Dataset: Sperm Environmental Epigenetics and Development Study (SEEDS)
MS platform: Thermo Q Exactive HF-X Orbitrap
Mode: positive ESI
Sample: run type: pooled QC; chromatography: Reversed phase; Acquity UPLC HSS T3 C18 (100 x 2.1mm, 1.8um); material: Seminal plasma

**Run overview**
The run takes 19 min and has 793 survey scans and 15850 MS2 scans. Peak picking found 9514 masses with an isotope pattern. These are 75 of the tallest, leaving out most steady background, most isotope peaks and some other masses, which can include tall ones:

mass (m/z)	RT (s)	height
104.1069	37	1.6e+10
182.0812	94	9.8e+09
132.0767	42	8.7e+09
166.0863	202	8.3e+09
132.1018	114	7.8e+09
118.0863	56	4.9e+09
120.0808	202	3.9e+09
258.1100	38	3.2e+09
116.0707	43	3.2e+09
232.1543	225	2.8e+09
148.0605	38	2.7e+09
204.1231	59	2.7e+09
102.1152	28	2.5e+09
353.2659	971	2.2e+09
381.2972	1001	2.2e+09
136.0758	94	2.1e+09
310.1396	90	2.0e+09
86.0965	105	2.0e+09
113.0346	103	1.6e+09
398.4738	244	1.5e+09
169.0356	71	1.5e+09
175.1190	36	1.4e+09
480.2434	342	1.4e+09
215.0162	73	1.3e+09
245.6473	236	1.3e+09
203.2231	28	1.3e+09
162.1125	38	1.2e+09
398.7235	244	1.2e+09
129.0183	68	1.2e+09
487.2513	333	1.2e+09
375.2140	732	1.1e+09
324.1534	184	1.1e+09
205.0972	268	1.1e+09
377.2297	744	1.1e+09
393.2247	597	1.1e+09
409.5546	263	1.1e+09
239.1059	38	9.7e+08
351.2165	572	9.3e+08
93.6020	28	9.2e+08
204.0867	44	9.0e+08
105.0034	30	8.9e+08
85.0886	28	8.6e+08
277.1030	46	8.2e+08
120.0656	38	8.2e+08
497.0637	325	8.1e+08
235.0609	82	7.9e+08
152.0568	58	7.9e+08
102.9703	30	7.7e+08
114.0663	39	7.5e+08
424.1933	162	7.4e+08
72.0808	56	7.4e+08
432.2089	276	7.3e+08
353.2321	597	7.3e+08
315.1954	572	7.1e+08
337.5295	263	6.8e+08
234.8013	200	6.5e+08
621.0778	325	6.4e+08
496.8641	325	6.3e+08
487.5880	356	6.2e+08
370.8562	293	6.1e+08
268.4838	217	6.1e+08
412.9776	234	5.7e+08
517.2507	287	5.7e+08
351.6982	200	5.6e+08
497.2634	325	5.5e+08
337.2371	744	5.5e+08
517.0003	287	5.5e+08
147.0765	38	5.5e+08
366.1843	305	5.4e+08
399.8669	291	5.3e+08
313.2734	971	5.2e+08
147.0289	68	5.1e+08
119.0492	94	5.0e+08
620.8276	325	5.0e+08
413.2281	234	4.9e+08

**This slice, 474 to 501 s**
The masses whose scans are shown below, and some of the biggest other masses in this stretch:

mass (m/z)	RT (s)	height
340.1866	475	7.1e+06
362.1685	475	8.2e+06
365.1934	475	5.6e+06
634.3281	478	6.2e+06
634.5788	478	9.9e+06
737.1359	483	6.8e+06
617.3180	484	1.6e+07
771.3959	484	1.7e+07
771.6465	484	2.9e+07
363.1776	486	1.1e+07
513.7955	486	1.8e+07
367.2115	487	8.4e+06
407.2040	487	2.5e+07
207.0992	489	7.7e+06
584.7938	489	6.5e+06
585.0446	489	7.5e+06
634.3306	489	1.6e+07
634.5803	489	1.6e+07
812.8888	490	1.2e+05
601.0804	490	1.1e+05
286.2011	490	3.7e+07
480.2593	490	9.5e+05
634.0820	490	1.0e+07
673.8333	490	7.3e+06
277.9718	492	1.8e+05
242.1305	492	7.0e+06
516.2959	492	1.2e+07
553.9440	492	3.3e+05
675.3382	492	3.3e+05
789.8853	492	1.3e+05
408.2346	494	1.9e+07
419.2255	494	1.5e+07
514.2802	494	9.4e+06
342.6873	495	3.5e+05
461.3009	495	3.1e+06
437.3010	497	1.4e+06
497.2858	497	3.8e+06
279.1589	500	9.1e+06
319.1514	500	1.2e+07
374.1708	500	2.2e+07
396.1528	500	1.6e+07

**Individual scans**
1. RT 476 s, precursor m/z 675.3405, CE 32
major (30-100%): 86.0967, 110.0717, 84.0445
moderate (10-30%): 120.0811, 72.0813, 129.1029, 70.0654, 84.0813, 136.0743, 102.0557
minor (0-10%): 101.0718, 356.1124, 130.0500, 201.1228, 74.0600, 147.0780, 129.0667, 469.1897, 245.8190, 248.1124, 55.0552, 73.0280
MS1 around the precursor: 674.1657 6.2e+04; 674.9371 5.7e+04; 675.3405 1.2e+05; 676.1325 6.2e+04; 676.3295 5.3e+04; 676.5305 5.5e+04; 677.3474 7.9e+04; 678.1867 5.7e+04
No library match. Ranked ion formulas (unconfirmed): C25H51N6O15+ 0.24. Low-mass fragments fit 130.0500 C5H8NO3+, 129.1029 C6H13N2O+, 120.0811 C8H10N+, 110.0717 C5H8N3+, 86.0967 C5H12N+, 84.0813 C5H10N+, 84.0445 C4H6NO+, 74.0600 C3H8NO+, 72.0813 C4H10N+, 70.0654 C4H8N+.

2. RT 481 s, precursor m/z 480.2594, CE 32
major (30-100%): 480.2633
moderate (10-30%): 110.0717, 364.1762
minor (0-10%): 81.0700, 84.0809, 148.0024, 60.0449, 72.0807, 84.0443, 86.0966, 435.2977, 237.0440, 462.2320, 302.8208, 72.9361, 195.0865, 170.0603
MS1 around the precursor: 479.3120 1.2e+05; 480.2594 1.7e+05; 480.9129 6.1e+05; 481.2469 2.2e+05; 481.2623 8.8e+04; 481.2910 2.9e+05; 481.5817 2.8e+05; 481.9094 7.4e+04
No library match. No confident formula. Low-mass fragments fit 110.0717 C5H8N3+, 86.0966 C5H12N+, 84.0809 C5H10N+, 84.0443 C4H6NO+, 81.0700 C6H9+, 72.0807 C4H10N+, 60.0449 C2H6NO+. The spectrum may be mixed.

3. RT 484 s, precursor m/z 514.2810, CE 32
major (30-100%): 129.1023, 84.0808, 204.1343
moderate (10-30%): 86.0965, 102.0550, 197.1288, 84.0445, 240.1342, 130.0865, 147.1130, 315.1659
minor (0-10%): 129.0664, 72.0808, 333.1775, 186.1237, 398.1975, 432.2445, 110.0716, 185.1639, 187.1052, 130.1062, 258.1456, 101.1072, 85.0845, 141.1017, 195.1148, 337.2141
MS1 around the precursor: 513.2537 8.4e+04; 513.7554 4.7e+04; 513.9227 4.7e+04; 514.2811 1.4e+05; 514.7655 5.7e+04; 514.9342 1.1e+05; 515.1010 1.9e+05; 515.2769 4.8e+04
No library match. Ranked ion formulas (unconfirmed): C30H36N5O3+ 0.12. Low-mass fragments fit 147.1130 C6H15N2O2+, 130.0865 C6H12NO2+, 129.1023 C6H13N2O+, 129.0664 C5H9N2O2+, 110.0716 C5H8N3+, 102.0550 C4H8NO2+, 86.0965 C5H12N+, 84.0808 C5H10N+, 84.0445 C4H6NO+, 72.0808 C4H10N+. The spectrum may be mixed.

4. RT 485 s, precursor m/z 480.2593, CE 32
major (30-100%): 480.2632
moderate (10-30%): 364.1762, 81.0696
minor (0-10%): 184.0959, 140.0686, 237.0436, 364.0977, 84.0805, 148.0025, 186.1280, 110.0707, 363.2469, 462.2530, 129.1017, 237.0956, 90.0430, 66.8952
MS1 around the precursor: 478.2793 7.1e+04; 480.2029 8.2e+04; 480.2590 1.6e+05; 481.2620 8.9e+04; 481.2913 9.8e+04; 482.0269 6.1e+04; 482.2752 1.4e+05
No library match. No confident formula. Low-mass fragments fit 84.0805 C5H10N+, 81.0696 C6H9+.

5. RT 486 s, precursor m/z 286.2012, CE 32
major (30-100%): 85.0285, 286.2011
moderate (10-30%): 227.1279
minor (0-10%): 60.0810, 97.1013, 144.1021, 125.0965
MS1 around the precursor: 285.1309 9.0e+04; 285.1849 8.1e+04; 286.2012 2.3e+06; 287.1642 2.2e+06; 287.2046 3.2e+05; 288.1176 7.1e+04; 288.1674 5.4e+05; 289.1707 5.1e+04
The ion is C15H28NO4+. Likely class: Fatty Acyls.
Peak formulas, by exact mass:
60.0810: C3H10N+
85.0285: C4H5O2+
97.1013: C7H13+ (C8H15NO4 lost)
227.1279: C12H19O4+ (C3H9N lost)
286.2011: C15H28NO4+ (precursor)

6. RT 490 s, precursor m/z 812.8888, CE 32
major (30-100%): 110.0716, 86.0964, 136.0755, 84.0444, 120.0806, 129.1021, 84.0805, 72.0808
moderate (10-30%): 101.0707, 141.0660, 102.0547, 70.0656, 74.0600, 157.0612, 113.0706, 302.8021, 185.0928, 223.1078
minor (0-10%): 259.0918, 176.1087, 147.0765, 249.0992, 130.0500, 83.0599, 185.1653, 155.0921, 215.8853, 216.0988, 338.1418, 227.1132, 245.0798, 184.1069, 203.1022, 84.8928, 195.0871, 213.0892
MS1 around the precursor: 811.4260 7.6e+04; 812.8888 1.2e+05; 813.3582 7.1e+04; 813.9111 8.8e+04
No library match. No confident formula. Low-mass fragments fit 157.0612 C6H9N2O3+, 147.0765 C5H11N2O3+, 141.0660 C6H9N2O2+, 136.0755 C8H10NO+, 130.0500 C5H8NO3+, 129.1021 C6H13N2O+, 120.0806 C8H10N+, 113.0706 C5H9N2O+, 110.0716 C5H8N3+, 102.0547 C4H8NO2+, 101.0707 C4H9N2O+, 86.0964 C5H12N+, 84.0805 C5H10N+, 84.0444 C4H6NO+, 83.0599 C4H7N2+, 74.0600 C3H8NO+, 72.0808 C4H10N+, 70.0656 C4H8N+.

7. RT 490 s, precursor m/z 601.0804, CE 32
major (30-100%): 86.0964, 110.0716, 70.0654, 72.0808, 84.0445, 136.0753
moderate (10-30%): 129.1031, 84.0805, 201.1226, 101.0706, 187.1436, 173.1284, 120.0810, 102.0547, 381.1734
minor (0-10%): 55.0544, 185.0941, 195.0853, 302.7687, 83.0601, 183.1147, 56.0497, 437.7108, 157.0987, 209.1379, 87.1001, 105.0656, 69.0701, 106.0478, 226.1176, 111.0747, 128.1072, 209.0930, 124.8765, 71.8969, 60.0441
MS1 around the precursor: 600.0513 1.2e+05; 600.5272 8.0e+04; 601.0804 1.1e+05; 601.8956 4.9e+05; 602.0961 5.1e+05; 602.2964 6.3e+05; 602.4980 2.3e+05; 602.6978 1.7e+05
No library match. No confident formula. Low-mass fragments fit 173.1284 C8H17N2O2+, 128.1072 C7H14NO+, 120.0810 C8H10N+, 110.0716 C5H8N3+, 105.0656 C3H9N2O2+, 102.0547 C4H8NO2+, 101.0706 C4H9N2O+, 86.0964 C5H12N+, 84.0805 C5H10N+, 84.0445 C4H6NO+, 83.0601 C4H7N2+, 72.0808 C4H10N+, 70.0654 C4H8N+, 69.0701 C5H9+, 56.0497 C3H6N+, 55.0544 C4H7+. The spectrum may be mixed.

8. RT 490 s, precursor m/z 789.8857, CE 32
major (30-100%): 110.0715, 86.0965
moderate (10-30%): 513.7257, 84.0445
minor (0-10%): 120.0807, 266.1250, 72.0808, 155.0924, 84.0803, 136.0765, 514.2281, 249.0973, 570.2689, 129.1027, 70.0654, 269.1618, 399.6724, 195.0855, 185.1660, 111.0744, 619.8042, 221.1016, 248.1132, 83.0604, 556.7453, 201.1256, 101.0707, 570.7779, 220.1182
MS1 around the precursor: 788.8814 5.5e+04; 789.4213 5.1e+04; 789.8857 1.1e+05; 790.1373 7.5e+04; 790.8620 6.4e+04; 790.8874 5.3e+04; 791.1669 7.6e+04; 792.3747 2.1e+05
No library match. No confident formula. Low-mass fragments fit 155.0924 C6H11N4O+, 129.1027 C6H13N2O+, 120.0807 C8H10N+, 110.0715 C5H8N3+, 86.0965 C5H12N+, 84.0803 C5H10N+, 84.0445 C4H6NO+, 72.0808 C4H10N+, 70.0654 C4H8N+. The spectrum may be mixed.

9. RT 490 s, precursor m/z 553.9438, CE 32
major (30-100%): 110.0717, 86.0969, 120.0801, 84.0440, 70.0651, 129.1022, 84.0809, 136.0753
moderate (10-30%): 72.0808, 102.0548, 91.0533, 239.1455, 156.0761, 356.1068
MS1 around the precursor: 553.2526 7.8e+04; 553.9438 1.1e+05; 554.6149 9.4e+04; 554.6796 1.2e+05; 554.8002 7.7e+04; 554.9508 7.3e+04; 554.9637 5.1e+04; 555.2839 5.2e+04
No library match. No confident formula. Low-mass fragments fit 136.0753 C8H10NO+, 129.1022 C6H13N2O+, 110.0717 C5H8N3+, 102.0548 C4H8NO2+, 86.0969 C5H12N+, 84.0809 C5H10N+, 84.0440 C4H6NO+, 72.0808 C4H10N+, 70.0651 C4H8N+. The spectrum may be mixed.

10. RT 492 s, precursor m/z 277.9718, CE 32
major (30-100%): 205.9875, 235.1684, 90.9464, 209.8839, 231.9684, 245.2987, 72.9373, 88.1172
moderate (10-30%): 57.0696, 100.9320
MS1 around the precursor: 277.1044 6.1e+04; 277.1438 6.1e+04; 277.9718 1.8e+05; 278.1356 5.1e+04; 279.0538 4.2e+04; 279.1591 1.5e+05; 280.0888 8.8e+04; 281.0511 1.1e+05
Likely inorganic or metal-containing ion.

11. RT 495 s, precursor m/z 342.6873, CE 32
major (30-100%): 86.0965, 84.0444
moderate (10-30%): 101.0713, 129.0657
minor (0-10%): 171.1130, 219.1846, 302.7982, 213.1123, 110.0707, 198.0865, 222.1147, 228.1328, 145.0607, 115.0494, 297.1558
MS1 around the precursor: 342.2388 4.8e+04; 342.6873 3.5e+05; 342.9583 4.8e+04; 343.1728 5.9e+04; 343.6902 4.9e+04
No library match. No confident formula. Low-mass fragments fit 129.0657 C5H9N2O2+, 101.0713 C4H9N2O+, 86.0965 C5H12N+, 84.0444 C4H6NO+.

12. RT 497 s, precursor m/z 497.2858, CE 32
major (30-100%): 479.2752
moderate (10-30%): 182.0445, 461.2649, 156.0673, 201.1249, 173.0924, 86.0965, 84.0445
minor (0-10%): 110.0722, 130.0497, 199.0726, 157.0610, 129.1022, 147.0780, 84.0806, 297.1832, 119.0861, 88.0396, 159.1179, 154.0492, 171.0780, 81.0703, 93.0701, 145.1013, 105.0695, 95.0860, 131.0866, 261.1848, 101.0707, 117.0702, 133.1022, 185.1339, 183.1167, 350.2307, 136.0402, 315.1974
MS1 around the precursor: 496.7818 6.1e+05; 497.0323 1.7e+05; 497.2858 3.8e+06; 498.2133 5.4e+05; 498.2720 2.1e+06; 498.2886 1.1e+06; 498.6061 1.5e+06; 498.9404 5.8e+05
The ion is C25H41N2O8+. This scan alone may not settle the call.
Peak formulas, by exact mass:
81.0703: C6H9+
84.0445: C4H6NO+
84.0806: C5H10N+
86.0965: C5H12N+
88.0396: C3H6NO2+
93.0701: C7H9+
95.0860: C7H11+
105.0695: C8H9+
119.0861: C9H11+
129.1022: C6H13N2O+
130.0497: C5H8NO3+
145.1013: C11H13+
154.0492: C7H8NO3+
157.0610: C6H9N2O3+
159.1179: C12H15+
173.0924: C7H13N2O3+
182.0445: C8H8NO4+
461.2649: C25H37N2O6+ (2 H2O lost)
479.2752: C25H39N2O7+ (H2O lost)

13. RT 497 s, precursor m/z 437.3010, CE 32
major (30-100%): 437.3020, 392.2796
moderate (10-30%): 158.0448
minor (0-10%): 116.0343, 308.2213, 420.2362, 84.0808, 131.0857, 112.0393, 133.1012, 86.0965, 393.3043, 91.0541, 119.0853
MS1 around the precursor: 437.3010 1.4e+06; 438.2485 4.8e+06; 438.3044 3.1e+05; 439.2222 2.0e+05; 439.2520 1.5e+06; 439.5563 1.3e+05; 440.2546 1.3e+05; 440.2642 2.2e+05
Ion formula probably C24H41N2O5+. This scan alone may not settle the call.
Peak formulas, by exact mass:
84.0808: C5H10N+
86.0965: C5H12N+
112.0393: C5H6NO2+
116.0343: C4H6NO3+
131.0857: C10H11+
133.1012: C10H13+
158.0448: C6H8NO4+
308.2213: C18H30NO3+ (C6H11NO2 lost)
392.2796: C23H38NO4+ (CH3NO lost)
437.3020: C24H41N2O5+ (precursor)

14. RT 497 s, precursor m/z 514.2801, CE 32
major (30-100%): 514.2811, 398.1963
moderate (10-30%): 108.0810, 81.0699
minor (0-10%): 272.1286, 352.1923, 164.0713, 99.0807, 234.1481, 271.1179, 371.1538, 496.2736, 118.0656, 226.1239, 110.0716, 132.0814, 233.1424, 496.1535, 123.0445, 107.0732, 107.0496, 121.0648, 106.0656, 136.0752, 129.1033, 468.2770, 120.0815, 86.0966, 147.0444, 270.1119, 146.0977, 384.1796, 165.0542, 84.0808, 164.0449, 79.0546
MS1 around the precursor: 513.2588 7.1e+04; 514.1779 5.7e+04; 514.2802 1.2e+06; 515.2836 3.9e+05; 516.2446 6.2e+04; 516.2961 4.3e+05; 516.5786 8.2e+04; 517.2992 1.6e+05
Ion formula probably C29H40NO7+.
Peak formulas, by exact mass:
81.0699: C6H9+
86.0966: C5H12N+
99.0807: C6H11O+
106.0656: C7H8N+
107.0496: C7H7O+
108.0810: C7H10N+
118.0656: C8H8N+
120.0815: C8H10N+
121.0648: C8H9O+
123.0445: C7H7O2+
132.0814: C9H10N+
136.0752: C8H10NO+
147.0444: C9H7O2+
164.0713: C9H10NO2+
234.1481: C14H20NO2+
270.1119: C16H16NO3+
271.1179: C13H19O6+
272.1286: C16H18NO3+
352.1923: C22H26NO3+ (C7H14O4 lost)
384.1796: C22H26NO5+ (C7H14O2 lost)
398.1963: C23H28NO5+ (C6H12O2 lost)
514.2811: C29H40NO7+ (precursor)

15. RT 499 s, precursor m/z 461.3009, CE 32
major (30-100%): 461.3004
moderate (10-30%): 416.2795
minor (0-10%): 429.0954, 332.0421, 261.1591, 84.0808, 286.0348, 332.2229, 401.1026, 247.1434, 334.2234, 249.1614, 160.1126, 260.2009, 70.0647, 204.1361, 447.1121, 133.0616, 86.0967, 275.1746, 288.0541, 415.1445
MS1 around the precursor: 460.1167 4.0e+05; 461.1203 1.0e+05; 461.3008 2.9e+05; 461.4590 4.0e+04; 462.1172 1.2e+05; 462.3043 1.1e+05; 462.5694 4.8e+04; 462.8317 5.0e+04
Ion formula probably C26H41N2O5+. This scan alone may not settle the call.
Peak formulas, by exact mass:
70.0647: C4H8N+
84.0808: C5H10N+
86.0967: C5H12N+
133.0616: C4H9N2O3+
160.1126: C11H14N+
247.1434: C14H19N2O2+
260.2009: C17H26NO+
261.1591: C15H21N2O2+
332.2229: C20H30NO3+ (C6H11NO2 lost)
416.2795: C25H38NO4+ (CH3NO lost)
461.3004: C26H41N2O5+ (precursor)

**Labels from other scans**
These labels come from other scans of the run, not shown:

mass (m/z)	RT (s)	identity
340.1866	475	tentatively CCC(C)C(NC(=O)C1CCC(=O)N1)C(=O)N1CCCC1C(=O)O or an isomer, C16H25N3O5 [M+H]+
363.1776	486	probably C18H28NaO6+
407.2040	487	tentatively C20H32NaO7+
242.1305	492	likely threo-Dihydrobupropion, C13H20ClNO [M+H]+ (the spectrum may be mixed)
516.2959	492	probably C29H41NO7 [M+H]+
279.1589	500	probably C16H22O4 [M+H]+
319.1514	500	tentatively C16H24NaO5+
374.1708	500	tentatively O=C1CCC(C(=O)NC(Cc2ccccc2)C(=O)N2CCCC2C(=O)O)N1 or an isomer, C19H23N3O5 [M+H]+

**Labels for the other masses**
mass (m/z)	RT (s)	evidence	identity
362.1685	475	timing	probably [M+Na]+ of the molecule that gives 340.1866 (tentatively CCC(C)C(NC(=O)C1CCC(=O)N1)C(=O)N1CCCC1C(=O)O or an isomer)
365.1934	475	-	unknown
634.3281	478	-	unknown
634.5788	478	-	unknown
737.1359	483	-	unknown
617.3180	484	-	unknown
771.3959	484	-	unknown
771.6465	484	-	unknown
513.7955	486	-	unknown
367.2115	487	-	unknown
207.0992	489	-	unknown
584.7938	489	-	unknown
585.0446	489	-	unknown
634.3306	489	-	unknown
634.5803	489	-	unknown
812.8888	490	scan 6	unknown
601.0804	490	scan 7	unknown
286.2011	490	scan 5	C15H28NO4+
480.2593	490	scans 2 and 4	unknown
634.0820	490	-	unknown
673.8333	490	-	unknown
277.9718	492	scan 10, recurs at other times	probably an inorganic or metal-containing ion (perhaps background, or a peak's tail)
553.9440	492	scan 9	unknown
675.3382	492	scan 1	unknown
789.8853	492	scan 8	unknown
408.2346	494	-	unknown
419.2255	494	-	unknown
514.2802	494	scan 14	tentatively C29H40NO7+
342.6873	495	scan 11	unknown
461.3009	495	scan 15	tentatively C26H41N2O5+
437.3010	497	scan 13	tentatively C24H41N2O5+
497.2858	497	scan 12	probably C25H41N2O8+
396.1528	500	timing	probably [M+Na]+ of the molecule that gives 374.1708 (C19H23N3O5)

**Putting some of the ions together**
- At 475 s, 2 masses probably come from one molecule, tentatively CCC(C)C(NC(=O)C1CCC(=O)N1)C(=O)N1CCCC1C(=O)O or an isomer (C16H25N3O5): 340.1866 [M+H]+ and 362.1685 [M+Na]+.
- At 500 s, 2 masses probably come from one molecule, tentatively O=C1CCC(C(=O)NC(Cc2ccccc2)C(=O)N2CCCC2C(=O)O)N1 or an isomer (C19H23N3O5): 374.1708 [M+H]+ and 396.1528 [M+Na]+.